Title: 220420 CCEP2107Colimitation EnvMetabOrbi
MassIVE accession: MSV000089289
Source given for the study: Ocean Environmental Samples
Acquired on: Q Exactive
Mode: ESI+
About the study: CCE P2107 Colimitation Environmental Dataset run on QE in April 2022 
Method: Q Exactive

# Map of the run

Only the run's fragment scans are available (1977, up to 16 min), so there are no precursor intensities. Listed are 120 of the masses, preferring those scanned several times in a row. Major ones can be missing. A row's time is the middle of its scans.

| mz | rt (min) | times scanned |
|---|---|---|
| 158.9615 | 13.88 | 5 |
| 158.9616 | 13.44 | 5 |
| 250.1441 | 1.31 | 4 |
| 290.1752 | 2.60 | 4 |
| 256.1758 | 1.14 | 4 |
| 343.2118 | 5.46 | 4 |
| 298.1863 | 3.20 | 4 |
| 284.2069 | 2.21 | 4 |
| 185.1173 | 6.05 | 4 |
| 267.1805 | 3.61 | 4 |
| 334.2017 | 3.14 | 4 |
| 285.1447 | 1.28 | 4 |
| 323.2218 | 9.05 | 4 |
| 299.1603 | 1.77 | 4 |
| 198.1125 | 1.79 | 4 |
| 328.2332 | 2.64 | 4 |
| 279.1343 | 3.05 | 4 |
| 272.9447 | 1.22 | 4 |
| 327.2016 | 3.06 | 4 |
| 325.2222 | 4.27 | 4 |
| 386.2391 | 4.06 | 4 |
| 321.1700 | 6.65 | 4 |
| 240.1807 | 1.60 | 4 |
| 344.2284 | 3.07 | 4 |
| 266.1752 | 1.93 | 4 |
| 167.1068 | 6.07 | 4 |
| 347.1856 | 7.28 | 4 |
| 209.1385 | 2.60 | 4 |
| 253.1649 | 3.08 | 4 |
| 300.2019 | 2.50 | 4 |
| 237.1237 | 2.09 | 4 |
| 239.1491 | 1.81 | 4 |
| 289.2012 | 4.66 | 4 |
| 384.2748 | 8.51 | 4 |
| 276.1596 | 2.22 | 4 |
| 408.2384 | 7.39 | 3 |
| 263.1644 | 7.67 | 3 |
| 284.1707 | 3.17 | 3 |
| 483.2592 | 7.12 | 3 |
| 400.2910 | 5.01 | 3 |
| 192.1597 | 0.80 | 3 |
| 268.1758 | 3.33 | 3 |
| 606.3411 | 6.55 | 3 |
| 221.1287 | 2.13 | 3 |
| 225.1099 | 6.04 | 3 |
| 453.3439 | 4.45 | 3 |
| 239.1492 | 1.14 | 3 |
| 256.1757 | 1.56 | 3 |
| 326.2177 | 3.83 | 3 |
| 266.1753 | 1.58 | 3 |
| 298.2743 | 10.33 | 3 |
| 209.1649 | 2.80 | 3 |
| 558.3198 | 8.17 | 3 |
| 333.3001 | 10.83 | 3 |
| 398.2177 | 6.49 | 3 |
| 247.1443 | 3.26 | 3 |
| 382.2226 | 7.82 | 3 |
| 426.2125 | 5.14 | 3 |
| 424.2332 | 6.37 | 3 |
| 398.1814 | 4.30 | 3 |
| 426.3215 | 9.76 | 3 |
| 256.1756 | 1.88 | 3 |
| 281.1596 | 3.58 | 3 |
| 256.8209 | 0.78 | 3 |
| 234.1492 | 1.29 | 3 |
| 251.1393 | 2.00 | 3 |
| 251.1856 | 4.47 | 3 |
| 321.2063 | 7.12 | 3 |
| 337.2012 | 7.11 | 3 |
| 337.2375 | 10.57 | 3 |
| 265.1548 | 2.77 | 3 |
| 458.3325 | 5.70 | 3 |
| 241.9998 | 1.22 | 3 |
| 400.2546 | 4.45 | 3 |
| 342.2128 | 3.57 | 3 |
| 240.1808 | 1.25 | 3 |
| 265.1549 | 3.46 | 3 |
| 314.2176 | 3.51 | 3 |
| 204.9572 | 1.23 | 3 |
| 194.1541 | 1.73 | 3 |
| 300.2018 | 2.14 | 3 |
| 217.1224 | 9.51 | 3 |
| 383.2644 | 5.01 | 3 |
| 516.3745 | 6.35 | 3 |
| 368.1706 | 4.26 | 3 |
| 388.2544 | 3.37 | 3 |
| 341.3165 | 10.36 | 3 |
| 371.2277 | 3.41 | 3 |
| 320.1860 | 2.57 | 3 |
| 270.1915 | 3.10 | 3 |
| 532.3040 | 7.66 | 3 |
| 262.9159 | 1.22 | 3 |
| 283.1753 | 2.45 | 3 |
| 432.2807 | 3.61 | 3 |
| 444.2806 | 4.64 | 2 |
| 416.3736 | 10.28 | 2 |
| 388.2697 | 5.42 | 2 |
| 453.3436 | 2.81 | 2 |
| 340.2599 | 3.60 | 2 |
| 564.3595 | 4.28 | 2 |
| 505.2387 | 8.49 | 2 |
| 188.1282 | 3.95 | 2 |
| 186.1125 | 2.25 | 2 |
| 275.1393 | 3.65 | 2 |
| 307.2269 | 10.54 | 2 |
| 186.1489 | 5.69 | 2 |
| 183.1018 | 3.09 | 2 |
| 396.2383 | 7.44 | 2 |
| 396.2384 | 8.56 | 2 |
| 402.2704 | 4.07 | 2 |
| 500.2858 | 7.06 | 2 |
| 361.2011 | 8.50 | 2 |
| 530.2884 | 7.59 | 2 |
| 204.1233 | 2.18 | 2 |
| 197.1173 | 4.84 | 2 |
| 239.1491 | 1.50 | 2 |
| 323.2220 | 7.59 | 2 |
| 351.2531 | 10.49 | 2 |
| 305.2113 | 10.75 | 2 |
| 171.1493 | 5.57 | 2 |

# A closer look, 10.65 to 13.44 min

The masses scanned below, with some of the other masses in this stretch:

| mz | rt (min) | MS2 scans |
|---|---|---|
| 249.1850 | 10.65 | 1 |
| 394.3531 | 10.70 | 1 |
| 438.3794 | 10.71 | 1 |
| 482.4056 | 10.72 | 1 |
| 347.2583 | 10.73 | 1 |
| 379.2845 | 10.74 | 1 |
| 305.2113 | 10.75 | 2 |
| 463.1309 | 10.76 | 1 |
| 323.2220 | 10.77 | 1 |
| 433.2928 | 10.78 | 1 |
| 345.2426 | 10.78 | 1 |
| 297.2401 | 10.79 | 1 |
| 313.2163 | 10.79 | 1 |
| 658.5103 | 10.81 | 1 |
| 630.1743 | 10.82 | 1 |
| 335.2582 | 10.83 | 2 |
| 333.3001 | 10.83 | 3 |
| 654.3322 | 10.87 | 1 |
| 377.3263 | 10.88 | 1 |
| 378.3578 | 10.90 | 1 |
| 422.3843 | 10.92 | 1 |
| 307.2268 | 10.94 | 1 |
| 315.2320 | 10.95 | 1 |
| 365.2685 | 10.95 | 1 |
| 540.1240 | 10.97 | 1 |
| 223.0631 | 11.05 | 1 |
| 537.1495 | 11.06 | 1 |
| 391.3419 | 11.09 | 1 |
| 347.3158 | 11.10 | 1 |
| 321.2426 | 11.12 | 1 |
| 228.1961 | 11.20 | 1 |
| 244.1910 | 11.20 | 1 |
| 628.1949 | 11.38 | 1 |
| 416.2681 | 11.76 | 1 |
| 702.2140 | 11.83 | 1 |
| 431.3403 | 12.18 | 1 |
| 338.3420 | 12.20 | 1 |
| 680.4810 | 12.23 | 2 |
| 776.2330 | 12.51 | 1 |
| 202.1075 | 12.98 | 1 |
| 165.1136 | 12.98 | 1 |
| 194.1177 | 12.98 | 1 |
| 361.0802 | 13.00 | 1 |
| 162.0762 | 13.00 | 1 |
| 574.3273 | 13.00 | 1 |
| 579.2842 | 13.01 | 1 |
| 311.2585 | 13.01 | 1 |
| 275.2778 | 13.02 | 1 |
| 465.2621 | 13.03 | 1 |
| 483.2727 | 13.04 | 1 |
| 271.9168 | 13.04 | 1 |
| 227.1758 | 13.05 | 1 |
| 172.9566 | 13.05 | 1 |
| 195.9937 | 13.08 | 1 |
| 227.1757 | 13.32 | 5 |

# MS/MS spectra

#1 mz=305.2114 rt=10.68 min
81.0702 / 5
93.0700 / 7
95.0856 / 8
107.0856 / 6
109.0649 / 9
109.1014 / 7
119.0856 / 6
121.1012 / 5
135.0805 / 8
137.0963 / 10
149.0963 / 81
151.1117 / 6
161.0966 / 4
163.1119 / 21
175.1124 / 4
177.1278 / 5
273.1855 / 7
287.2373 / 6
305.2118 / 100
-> Composition C19H29O3+; not identified further.
Peak assignments: 81.0702 C6H9+ | 93.0700 C7H9+ | 95.0856 C7H11+ | 107.0856 C8H11+ | 109.0649 C7H9O+ | 109.1014 C8H13+ | 119.0856 C9H11+ | 121.1012 C9H13+ | 135.0805 C9H11O+ | 137.0963 C9H13O+ | 149.0963 C10H13O+ | 151.1117 C10H15O+ | 161.0966 C11H13O+ | 163.1119 C11H15O+ | 175.1124 C12H15O+ | 177.1278 C12H17O+ | 273.1855 C18H25O2+ loss of CH4O | 305.2118 precursor

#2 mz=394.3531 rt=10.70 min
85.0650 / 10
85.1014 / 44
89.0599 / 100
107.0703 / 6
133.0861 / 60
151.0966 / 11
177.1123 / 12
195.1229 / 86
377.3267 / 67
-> Ion C21H48NO5+, likely [M+NH4]+ of C21H44O5; structure open. Class: Organooxygen compounds.
Possible structures for C21H44O5 [M+NH4]+ (probability): 2-[2-[2-(2-tridecoxyethoxy)ethoxy]ethoxy]ethanol, CCCCCCCCCCCCCOCCOCCOCCOCCO (13%) | 2-[2-[2-(2-tridecan-7-yloxyethoxy)ethoxy]ethoxy]ethanol, CCCCCCC(CCCCCC)OCCOCCOCCOCCO (6%) | CCCCCCCCCCCC(C)OCCOCCOCCOCCO (in silico) (4%) | something else (77%)
Peak assignments: 85.0650 C5H9O+ | 85.1014 C6H13+ | 107.0703 C4H11O3+ | 151.0966 C6H15O4+ | 195.1229 C8H19O5+ | 377.3267 C21H45O5+ loss of NH3

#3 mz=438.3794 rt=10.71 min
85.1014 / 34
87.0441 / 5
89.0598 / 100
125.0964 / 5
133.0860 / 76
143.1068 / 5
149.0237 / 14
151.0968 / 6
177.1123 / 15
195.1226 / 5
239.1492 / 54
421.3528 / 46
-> Ion C23H52NO6+, likely [M+NH4]+ of C23H48O6; structure open. Class: Organooxygen compounds.
Peak assignments: 85.1014 C6H13+ | 87.0441 C4H7O2+ | 125.0964 C8H13O+ | 143.1068 C8H15O2+ | 151.0968 C6H15O4+ | 195.1226 C8H19O5+ | 239.1492 C10H23O6+ | 421.3528 C23H49O6+ loss of NH3

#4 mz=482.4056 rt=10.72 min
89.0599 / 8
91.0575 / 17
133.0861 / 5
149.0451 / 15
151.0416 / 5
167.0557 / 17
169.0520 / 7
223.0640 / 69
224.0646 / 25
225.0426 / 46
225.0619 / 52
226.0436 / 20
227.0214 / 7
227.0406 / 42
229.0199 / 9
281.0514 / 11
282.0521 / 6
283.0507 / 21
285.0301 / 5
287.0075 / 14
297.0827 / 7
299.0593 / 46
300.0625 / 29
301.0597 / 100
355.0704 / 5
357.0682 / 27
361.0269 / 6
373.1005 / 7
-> Low-mass fragments fit 149.0451 C5H9O5+, 133.0861 C6H13O3+, 89.0599 C4H9O2+.

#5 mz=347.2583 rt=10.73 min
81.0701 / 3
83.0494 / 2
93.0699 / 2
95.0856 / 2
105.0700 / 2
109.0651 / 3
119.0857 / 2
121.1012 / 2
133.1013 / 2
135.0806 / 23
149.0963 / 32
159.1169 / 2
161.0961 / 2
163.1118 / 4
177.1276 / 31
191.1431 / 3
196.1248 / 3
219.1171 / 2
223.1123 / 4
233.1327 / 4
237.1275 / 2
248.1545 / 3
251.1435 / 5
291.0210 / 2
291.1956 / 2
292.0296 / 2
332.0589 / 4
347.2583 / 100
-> Composition C22H35O3+; not identified further.
Peak assignments: 81.0701 C6H9+ | 83.0494 C5H7O+ | 93.0699 C7H9+ | 95.0856 C7H11+ | 105.0700 C8H9+ | 109.0651 C7H9O+ | 119.0857 C9H11+ | 121.1012 C9H13+ | 133.1013 C10H13+ | 135.0806 C9H11O+ | 149.0963 C10H13O+ | 159.1169 C12H15+ | 161.0961 C11H13O+ | 163.1118 C11H15O+ | 177.1276 C12H17O+ | 191.1431 C13H19O+ | 291.1956 C18H27O3+ loss of C4H8 | 347.2583 precursor

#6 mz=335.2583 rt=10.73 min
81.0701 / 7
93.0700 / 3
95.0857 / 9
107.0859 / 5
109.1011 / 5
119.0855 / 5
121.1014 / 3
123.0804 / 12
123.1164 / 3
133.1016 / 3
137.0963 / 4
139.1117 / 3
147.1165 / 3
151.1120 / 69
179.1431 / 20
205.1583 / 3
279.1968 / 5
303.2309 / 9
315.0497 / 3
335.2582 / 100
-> Ion C21H35O3+, likely [M+H]+ of C21H34O3; structure open.
Possible structures for C21H34O3 [M+H]+ (probability): CCCc1oc(C=CCCCCCCCCC(=O)OC)c(C)c1C (in silico) (16%) | COC(=O)CC(C)CCC1(C)C2=C(CCC1C)C(C)(C)C(=O)CC2 (3%) | something else (81%)
Peak assignments: 81.0701 C6H9+ | 93.0700 C7H9+ | 95.0857 C7H11+ | 107.0859 C8H11+ | 109.1011 C8H13+ | 119.0855 C9H11+ | 121.1014 C9H13+ | 123.0804 C8H11O+ | 123.1164 C9H15+ | 133.1016 C10H13+ | 137.0963 C9H13O+ | 139.1117 C9H15O+ | 147.1165 C11H15+ | 151.1120 C10H15O+ | 179.1431 C12H19O+ | 205.1583 C14H21O+ | 335.2582 precursor

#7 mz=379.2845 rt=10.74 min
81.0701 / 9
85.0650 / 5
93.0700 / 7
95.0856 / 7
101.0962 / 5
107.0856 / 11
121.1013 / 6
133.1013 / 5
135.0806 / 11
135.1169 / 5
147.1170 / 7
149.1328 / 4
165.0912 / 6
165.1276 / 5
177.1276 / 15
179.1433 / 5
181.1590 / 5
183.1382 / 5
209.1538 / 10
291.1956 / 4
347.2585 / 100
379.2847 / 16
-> Composition C23H39O4+; not identified further.
Peak assignments: 81.0701 C6H9+ | 85.0650 C5H9O+ | 93.0700 C7H9+ | 95.0856 C7H11+ | 101.0962 C6H13O+ | 107.0856 C8H11+ | 121.1013 C9H13+ | 133.1013 C10H13+ | 135.0806 C9H11O+ | 135.1169 C10H15+ | 147.1170 C11H15+ | 149.1328 C11H17+ | 165.0912 C10H13O2+ | 165.1276 C11H17O+ | 177.1276 C12H17O+ | 179.1433 C12H19O+ | 181.1590 C12H21O+ | 183.1382 C11H19O2+ | 209.1538 C13H21O2+ | 291.1956 C18H27O3+ loss of C5H12O | 347.2585 C22H35O3+ loss of CH4O | 379.2847 precursor

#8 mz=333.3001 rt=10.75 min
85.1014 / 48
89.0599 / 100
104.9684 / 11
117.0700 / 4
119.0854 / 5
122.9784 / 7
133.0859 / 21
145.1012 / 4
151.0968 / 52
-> Ion C19H41O4+, likely [M+H]+ of C19H40O4; structure open. Class: Organooxygen compounds.
Possible structures for C19H40O4 [M+H]+ (probability): 2-[2-(2-tridecoxyethoxy)ethoxy]ethanol, CCCCCCCCCCCCCOCCOCCOCCO (51%) | something else (49%)
Peak assignments: 85.1014 C6H13+ | 119.0854 C9H11+ | 151.0968 C6H15O4+

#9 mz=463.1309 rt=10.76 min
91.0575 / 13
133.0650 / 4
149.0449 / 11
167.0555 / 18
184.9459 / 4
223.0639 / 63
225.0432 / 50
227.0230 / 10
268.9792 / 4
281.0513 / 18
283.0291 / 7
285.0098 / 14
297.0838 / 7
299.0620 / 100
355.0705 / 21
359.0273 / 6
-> Level 2: C23H25F3N2O5S | [M+H-2H2O]+ | CC1CN(c2ccc(OC(F)(F)F)cc2)CC(C)N1S(=O)(=O)c1cccc2c1CC(C(=O)O)C2.
Peak assignments: 91.0575 C4H11S+ | 297.0838 C17H11F2N2O+ | 299.0620 C16H9F2N2O2+ | 355.0705 C19H13F2N2OS+

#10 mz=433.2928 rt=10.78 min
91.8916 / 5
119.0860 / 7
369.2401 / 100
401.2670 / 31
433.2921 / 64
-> Ion C24H42NaO5+, likely [M+Na]+ of C24H42O5; structure open. Another ion of the same compound would help confirm this.
Peak assignments: 119.0860 C9H11+ | 401.2670 C23H38NaO4+ loss of CH4O | 433.2921 precursor

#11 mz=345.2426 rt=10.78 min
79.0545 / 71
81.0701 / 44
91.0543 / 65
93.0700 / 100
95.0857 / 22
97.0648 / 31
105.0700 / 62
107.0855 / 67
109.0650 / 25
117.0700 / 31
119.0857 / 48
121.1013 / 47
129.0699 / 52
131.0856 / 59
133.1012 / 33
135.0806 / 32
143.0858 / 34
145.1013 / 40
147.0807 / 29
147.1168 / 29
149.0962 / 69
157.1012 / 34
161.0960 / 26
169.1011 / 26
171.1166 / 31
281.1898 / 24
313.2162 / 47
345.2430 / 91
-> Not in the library, but it fragments like 4-Androsten-11beta-ol-3,17-dione (CC12CC(O)C3C(CCC4=CC(=O)CCC43C)C1CCC2=O) offset by +42.0470 = +C3H6. Likely C22H32O3, observed as [M+H]+. The scaffold is a hypothesis.
Peak assignments: 79.0545 C6H7+ | 81.0701 C6H9+ | 91.0543 C7H7+ | 93.0700 C7H9+ | 95.0857 C7H11+ | 97.0648 C6H9O+ | 105.0700 C8H9+ | 107.0855 C8H11+ | 109.0650 C7H9O+ | 117.0700 C9H9+ | 119.0857 C9H11+ | 121.1013 C9H13+ | 129.0699 C10H9+ | 131.0856 C10H11+ | 133.1012 C10H13+ | 135.0806 C9H11O+ | 143.0858 C11H11+ | 145.1013 C11H13+ | 147.0807 C10H11O+ | 147.1168 C11H15+ | 149.0962 C10H13O+ | 157.1012 C12H13+ | 161.0960 C11H13O+ | 169.1011 C13H13+ | 171.1166 C13H15+ | 345.2430 precursor

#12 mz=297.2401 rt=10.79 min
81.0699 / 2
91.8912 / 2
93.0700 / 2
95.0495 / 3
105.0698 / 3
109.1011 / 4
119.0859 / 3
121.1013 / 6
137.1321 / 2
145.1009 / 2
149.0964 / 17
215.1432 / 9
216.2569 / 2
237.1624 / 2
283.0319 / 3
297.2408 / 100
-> Composition C16H34NaO3+; not identified further. Another ion of the same compound would help confirm this.

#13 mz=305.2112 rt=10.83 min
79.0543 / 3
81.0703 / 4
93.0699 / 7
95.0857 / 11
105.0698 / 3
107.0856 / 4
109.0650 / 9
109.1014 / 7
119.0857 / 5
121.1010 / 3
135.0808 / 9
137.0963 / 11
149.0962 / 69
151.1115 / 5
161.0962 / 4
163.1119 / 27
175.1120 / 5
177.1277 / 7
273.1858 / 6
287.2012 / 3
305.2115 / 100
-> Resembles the [M+H-H2O]+ spectrum of FA 18:3;O (m/z 277.2162); the precursor differs by +CO. That gives C19H29O3+. The link is tentative.
Peak assignments: 79.0543 C6H7+ | 81.0703 C6H9+ | 93.0699 C7H9+ | 95.0857 C7H11+ | 105.0698 C8H9+ | 107.0856 C8H11+ | 109.0650 C7H9O+ | 109.1014 C8H13+ | 119.0857 C9H11+ | 121.1010 C9H13+ | 135.0808 C9H11O+ | 137.0963 C9H13O+ | 149.0962 C10H13O+ | 151.1115 C10H15O+ | 161.0962 C11H13O+ | 163.1119 C11H15O+ | 175.1120 C12H15O+ | 177.1277 C12H17O+ | 287.2012 C19H27O2+ loss of H2O | 305.2115 precursor

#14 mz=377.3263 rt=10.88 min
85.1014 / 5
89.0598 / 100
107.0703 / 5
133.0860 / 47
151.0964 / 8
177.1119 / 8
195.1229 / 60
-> Ion C21H45O5+, likely [M+H]+ of C21H44O5; structure open. Class: Organooxygen compounds.
Possible structures for C21H44O5 [M+H]+ (probability): 2-[2-[2-(2-tridecoxyethoxy)ethoxy]ethoxy]ethanol, CCCCCCCCCCCCCOCCOCCOCCOCCO (43%) | 2-[2-[2-[2-(11-methyldodecoxy)ethoxy]ethoxy]ethoxy]ethanol, CC(C)CCCCCCCCCCOCCOCCOCCOCCO (5%) | something else (52%)
Peak assignments: 85.1014 C6H13+ | 107.0703 C4H11O3+ | 151.0964 C6H15O4+ | 195.1229 C8H19O5+

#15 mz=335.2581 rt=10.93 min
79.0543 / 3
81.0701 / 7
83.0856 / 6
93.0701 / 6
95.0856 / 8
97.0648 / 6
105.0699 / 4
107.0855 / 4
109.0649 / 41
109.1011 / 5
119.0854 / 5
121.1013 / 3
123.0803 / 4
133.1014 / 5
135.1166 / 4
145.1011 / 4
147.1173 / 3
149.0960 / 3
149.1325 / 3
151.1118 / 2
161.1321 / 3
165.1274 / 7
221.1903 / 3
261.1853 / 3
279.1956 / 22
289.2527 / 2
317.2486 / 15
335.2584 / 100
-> Composition C21H35O3+; not identified further.
Peak assignments: 79.0543 C6H7+ | 81.0701 C6H9+ | 83.0856 C6H11+ | 93.0701 C7H9+ | 95.0856 C7H11+ | 97.0648 C6H9O+ | 105.0699 C8H9+ | 107.0855 C8H11+ | 109.0649 C7H9O+ | 109.1011 C8H13+ | 119.0854 C9H11+ | 121.1013 C9H13+ | 123.0803 C8H11O+ | 133.1014 C10H13+ | 135.1166 C10H15+ | 145.1011 C11H13+ | 147.1173 C11H15+ | 149.0960 C10H13O+ | 149.1325 C11H17+ | 151.1118 C10H15O+ | 161.1321 C12H17+ | 165.1274 C11H17O+ | 221.1903 C15H25O+ | 261.1853 C17H25O2+ loss of C4H10O | 279.1956 C17H27O3+ loss of C4H8 | 289.2527 C20H33O+ loss of CH2O2 | 317.2486 C21H33O2+ loss of H2O | 335.2584 precursor

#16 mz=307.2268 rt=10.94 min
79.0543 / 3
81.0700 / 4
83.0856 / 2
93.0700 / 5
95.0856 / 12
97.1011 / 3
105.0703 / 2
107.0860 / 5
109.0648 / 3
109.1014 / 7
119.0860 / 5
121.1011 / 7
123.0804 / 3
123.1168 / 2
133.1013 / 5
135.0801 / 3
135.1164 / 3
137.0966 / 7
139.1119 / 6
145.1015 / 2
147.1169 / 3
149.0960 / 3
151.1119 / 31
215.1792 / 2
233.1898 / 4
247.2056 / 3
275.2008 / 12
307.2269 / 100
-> Composition C19H31O3+; not identified further.
Peak assignments: 79.0543 C6H7+ | 81.0700 C6H9+ | 83.0856 C6H11+ | 93.0700 C7H9+ | 95.0856 C7H11+ | 97.1011 C7H13+ | 105.0703 C8H9+ | 107.0860 C8H11+ | 109.0648 C7H9O+ | 109.1014 C8H13+ | 119.0860 C9H11+ | 121.1011 C9H13+ | 123.0804 C8H11O+ | 123.1168 C9H15+ | 133.1013 C10H13+ | 135.0801 C9H11O+ | 135.1164 C10H15+ | 137.0966 C9H13O+ | 139.1119 C9H15O+ | 145.1015 C11H13+ | 147.1169 C11H15+ | 149.0960 C10H13O+ | 151.1119 C10H15O+ | 215.1792 C16H23+ loss of C3H8O3 | 233.1898 C16H25O+ loss of C3H6O2 | 247.2056 C17H27O+ loss of C2H4O2 | 275.2008 C18H27O2+ loss of CH4O | 307.2269 precursor

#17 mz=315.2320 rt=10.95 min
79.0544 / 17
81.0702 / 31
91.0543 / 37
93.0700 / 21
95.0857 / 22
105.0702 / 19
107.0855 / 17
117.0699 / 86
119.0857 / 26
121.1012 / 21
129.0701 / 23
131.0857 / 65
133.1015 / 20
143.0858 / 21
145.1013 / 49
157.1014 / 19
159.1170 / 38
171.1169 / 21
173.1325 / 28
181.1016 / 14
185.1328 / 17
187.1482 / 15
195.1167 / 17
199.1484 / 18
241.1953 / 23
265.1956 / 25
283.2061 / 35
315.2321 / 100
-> Composition C21H31O2+; not identified further.
Peak assignments: 79.0544 C6H7+ | 81.0702 C6H9+ | 91.0543 C7H7+ | 93.0700 C7H9+ | 95.0857 C7H11+ | 105.0702 C8H9+ | 107.0855 C8H11+ | 117.0699 C9H9+ | 119.0857 C9H11+ | 121.1012 C9H13+ | 129.0701 C10H9+ | 131.0857 C10H11+ | 133.1015 C10H13+ | 143.0858 C11H11+ | 145.1013 C11H13+ | 157.1014 C12H13+ | 159.1170 C12H15+ | 171.1169 C13H15+ | 173.1325 C13H17+ | 185.1328 C14H17+ | 187.1482 C14H19+ | 199.1484 C15H19+ | 241.1953 C18H25+ loss of C3H6O2 | 265.1956 C20H25+ | 283.2061 C20H27O+ loss of CH4O | 315.2321 precursor

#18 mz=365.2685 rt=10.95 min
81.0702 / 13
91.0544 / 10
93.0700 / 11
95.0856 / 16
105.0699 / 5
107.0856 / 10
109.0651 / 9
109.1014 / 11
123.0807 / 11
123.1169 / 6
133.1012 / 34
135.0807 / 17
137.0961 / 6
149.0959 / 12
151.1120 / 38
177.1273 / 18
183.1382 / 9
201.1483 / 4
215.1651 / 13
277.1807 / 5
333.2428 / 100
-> Ion C22H37O4+, likely [M+H]+ of C22H36O4; structure open.
Peak assignments: 81.0702 C6H9+ | 91.0544 C7H7+ | 93.0700 C7H9+ | 95.0856 C7H11+ | 105.0699 C8H9+ | 107.0856 C8H11+ | 109.0651 C7H9O+ | 109.1014 C8H13+ | 123.0807 C8H11O+ | 123.1169 C9H15+ | 133.1012 C10H13+ | 135.0807 C9H11O+ | 137.0961 C9H13O+ | 149.0959 C10H13O+ | 151.1120 C10H15O+ | 177.1273 C12H17O+ | 183.1382 C11H19O2+ | 201.1483 C11H21O3+ | 215.1651 C12H23O3+ | 277.1807 C17H25O3+ loss of C5H12O | 333.2428 C21H33O3+ loss of CH4O

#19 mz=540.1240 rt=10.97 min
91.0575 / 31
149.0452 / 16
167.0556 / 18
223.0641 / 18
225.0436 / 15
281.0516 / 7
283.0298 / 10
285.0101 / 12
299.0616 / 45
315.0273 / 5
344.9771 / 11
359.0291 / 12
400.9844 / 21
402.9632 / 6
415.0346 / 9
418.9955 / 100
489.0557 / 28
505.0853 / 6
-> Likely siloxane background ion.

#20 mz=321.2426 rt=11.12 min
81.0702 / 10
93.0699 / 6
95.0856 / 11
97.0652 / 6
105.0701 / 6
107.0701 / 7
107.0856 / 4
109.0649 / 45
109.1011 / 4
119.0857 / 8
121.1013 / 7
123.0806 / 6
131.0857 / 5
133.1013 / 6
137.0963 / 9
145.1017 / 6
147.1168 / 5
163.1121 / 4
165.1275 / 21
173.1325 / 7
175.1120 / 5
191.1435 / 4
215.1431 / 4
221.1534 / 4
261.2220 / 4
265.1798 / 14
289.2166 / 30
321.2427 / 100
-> Ion C20H33O3+, likely [M+H]+ of C20H32O3; structure open.
Peak assignments: 81.0702 C6H9+ | 93.0699 C7H9+ | 95.0856 C7H11+ | 97.0652 C6H9O+ | 105.0701 C8H9+ | 107.0701 C4H11O3+ | 107.0856 C8H11+ | 109.0649 C7H9O+ | 109.1011 C8H13+ | 119.0857 C9H11+ | 121.1013 C9H13+ | 123.0806 C8H11O+ | 131.0857 C10H11+ | 133.1013 C10H13+ | 137.0963 C9H13O+ | 145.1017 C11H13+ | 147.1168 C11H15+ | 163.1121 C11H15O+ | 165.1275 C11H17O+ | 173.1325 C13H17+ | 175.1120 C12H15O+ | 191.1435 C13H19O+ | 221.1534 C14H21O2+ | 261.2220 C18H29O+ loss of C2H4O2 | 265.1798 C16H25O3+ loss of C4H8 | 289.2166 C19H29O2+ loss of CH4O | 321.2427 precursor

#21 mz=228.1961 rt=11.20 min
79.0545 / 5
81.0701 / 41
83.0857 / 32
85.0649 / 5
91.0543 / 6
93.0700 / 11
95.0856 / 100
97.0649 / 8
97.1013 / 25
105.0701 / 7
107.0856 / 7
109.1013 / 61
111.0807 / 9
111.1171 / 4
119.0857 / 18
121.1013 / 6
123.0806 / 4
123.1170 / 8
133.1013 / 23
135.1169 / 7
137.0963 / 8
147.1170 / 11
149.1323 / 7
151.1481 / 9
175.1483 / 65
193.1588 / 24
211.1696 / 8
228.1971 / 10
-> Composition C13H26NO2+; not identified further. Class: Fatty Acyls.
Peak assignments: 79.0545 C6H7+ | 81.0701 C6H9+ | 83.0857 C6H11+ | 85.0649 C5H9O+ | 91.0543 C7H7+ | 93.0700 C7H9+ | 95.0856 C7H11+ | 97.0649 C6H9O+ | 97.1013 C7H13+ | 105.0701 C8H9+ | 107.0856 C8H11+ | 109.1013 C8H13+ | 111.0807 C7H11O+ | 111.1171 C8H15+ | 119.0857 C9H11+ | 121.1013 C9H13+ | 123.0806 C8H11O+ | 123.1170 C9H15+ | 133.1013 C10H13+ | 135.1169 C10H15+ | 147.1170 C11H15+ | 149.1323 C11H17+ | 151.1481 C11H19+ loss of C2H7NO2 | 175.1483 C13H19+ loss of 2 H2O + NH3 | 193.1588 C13H21O+ loss of H2O + NH3 | 211.1696 C13H23O2+ loss of NH3 | 228.1971 precursor

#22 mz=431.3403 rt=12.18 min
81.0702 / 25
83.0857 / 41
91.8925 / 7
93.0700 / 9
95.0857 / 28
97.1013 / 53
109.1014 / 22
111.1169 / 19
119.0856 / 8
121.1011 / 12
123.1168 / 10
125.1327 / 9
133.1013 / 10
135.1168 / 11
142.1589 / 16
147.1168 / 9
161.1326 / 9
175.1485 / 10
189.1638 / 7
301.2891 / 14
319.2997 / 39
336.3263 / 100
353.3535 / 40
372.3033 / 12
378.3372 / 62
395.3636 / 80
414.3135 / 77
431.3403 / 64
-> Losses from the precursor: NH3 to 414.3135, HCl to 395.3636. Low-mass fragments fit 161.1326 C12H17+, 147.1168 C11H15+, 142.1589 C9H20N+, 135.1168 C10H15+, 133.1013 C10H13+, 125.1327 C9H17+, 123.1168 C9H15+, 121.1011 C9H13+, 119.0856 C9H11+, 111.1169 C8H15+, 109.1014 C8H13+, 97.1013 C7H13+, 95.0857 C7H11+, 93.0700 C7H9+, 83.0857 C6H11+, 81.0702 C6H9+. Candidate ion formulas, none certain: C24H48ClN2O2+ 0.24.

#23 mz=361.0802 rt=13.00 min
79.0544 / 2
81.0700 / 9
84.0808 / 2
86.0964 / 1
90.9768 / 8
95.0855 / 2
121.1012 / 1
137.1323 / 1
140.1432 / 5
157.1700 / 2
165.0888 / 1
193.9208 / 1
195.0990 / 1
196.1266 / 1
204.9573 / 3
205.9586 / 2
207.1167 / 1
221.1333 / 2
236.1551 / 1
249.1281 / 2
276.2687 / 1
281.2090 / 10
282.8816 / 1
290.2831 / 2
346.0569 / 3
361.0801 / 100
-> Low-mass fragments fit 157.1700 C9H21N2+, 140.1432 C9H18N+, 137.1323 C10H17+, 121.1012 C9H13+, 95.0855 C7H11+, 86.0964 C5H12N+, 84.0808 C5H10N+, 81.0700 C6H9+, 79.0544 C6H7+.

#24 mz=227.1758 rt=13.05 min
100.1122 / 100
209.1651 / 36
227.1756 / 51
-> Composition C12H23N2O2+; not identified further.
Peak assignments: 100.1122 C6H14N+ | 209.1651 C12H21N2O+ loss of H2O | 227.1756 precursor

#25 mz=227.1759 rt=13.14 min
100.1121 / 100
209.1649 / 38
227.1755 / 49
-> Composition C12H23N2O2+; not identified further.
Peak assignments: 100.1121 C6H14N+ | 209.1649 C12H21N2O+ loss of H2O | 227.1755 precursor

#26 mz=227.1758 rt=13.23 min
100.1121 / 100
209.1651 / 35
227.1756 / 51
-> Composition C12H23N2O2+; not identified further.
Peak assignments: 100.1121 C6H14N+ | 209.1651 C12H21N2O+ loss of H2O | 227.1756 precursor

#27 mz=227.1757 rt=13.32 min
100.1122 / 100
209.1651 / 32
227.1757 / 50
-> Composition C12H23N2O2+; not identified further.
Peak assignments: 100.1122 C6H14N+ | 209.1651 C12H21N2O+ loss of H2O | 227.1757 precursor

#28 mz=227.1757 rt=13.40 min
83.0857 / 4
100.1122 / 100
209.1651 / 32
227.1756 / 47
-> Composition C12H23N2O2+; not identified further.
Peak assignments: 83.0857 C6H11+ | 100.1122 C6H14N+ | 209.1651 C12H21N2O+ loss of H2O | 227.1756 precursor

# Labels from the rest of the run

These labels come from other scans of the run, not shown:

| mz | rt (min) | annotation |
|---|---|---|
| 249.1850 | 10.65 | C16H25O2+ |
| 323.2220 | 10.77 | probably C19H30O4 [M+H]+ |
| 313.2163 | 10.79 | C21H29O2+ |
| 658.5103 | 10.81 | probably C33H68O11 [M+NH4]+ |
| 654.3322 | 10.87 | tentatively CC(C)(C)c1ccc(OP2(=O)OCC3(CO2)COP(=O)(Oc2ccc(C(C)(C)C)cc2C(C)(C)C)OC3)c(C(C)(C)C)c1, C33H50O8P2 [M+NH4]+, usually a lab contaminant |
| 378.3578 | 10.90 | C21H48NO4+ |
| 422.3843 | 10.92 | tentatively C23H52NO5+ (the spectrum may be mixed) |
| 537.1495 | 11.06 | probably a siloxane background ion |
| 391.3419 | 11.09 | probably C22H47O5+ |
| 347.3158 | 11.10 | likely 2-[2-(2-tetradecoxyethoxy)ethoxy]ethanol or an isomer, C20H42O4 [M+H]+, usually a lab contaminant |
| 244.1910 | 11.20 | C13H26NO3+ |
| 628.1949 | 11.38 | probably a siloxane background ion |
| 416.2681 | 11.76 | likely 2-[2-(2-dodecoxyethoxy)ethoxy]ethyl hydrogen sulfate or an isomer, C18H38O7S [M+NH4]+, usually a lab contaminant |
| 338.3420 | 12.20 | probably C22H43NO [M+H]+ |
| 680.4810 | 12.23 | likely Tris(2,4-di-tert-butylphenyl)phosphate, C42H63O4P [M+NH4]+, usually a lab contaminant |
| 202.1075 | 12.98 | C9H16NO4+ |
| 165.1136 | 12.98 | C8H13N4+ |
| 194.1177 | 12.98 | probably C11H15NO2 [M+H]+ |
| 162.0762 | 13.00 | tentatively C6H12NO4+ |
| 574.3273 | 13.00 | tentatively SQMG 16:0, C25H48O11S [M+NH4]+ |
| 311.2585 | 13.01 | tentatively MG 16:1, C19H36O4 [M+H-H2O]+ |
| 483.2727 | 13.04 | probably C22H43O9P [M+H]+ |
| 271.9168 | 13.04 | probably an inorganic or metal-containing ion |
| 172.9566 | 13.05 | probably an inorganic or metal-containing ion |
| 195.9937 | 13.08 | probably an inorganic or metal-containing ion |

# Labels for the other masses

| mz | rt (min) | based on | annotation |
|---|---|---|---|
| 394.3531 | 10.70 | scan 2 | probably C21H44O5 [M+NH4]+ |
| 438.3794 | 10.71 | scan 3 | probably C23H48O6 [M+NH4]+ |
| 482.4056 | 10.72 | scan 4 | unknown |
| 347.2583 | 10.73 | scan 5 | C22H35O3+ |
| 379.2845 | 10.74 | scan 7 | C23H39O4+ |
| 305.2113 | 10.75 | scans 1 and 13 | C19H29O3+ |
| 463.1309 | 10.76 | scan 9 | putatively CC1CN(c2ccc(OC(F)(F)F)cc2)CC(C)N1S(=O)(=O)c1cccc2c1CC(C(=O)O)C2, C23H25F3N2O5S [M+H-2H2O]+ |
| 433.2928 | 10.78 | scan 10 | probably C24H42O5 [M+Na]+ |
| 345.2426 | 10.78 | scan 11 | probably C22H32O3 [M+H]+ |
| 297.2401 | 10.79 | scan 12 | probably C16H34NaO3+ |
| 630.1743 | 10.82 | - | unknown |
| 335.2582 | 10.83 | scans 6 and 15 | probably C21H34O3 [M+H]+ |
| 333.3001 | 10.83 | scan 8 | probably C19H40O4 [M+H]+ |
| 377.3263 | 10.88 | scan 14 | probably C21H44O5 [M+H]+ |
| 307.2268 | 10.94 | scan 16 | C19H31O3+ |
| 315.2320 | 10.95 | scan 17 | C21H31O2+ |
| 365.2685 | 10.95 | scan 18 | probably C22H36O4 [M+H]+ |
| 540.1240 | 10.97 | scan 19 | probably a siloxane background ion |
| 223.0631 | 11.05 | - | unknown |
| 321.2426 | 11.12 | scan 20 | probably C20H32O3 [M+H]+ |
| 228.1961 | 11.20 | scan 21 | C13H26NO2+ |
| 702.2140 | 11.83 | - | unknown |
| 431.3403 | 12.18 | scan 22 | unknown |
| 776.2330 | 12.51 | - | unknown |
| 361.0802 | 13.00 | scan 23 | unknown |
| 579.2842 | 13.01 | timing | probably [M+Na]+ of the molecule that gives 574.3273 (tentatively SQMG 16:0) |
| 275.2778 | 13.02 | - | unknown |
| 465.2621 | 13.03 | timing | probably [M+H-H2O]+ of the molecule that gives 483.2727 (C22H43O9P) |
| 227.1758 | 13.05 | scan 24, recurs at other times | C12H23N2O2+ (perhaps background, or a peak's tail) |
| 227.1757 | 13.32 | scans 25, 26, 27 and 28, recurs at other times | C12H23N2O2+ (perhaps background, or a peak's tail) |

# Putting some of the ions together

- At 13.00 min, 2 masses probably come from one molecule, tentatively SQMG 16:0 (C25H48O11S): 574.3273 [M+NH4]+ and 579.2842 [M+Na]+.
- At 13.04 min, 2 masses probably come from one molecule, C22H43O9P: 483.2727 [M+H]+ and 465.2621 [M+H-H2O]+.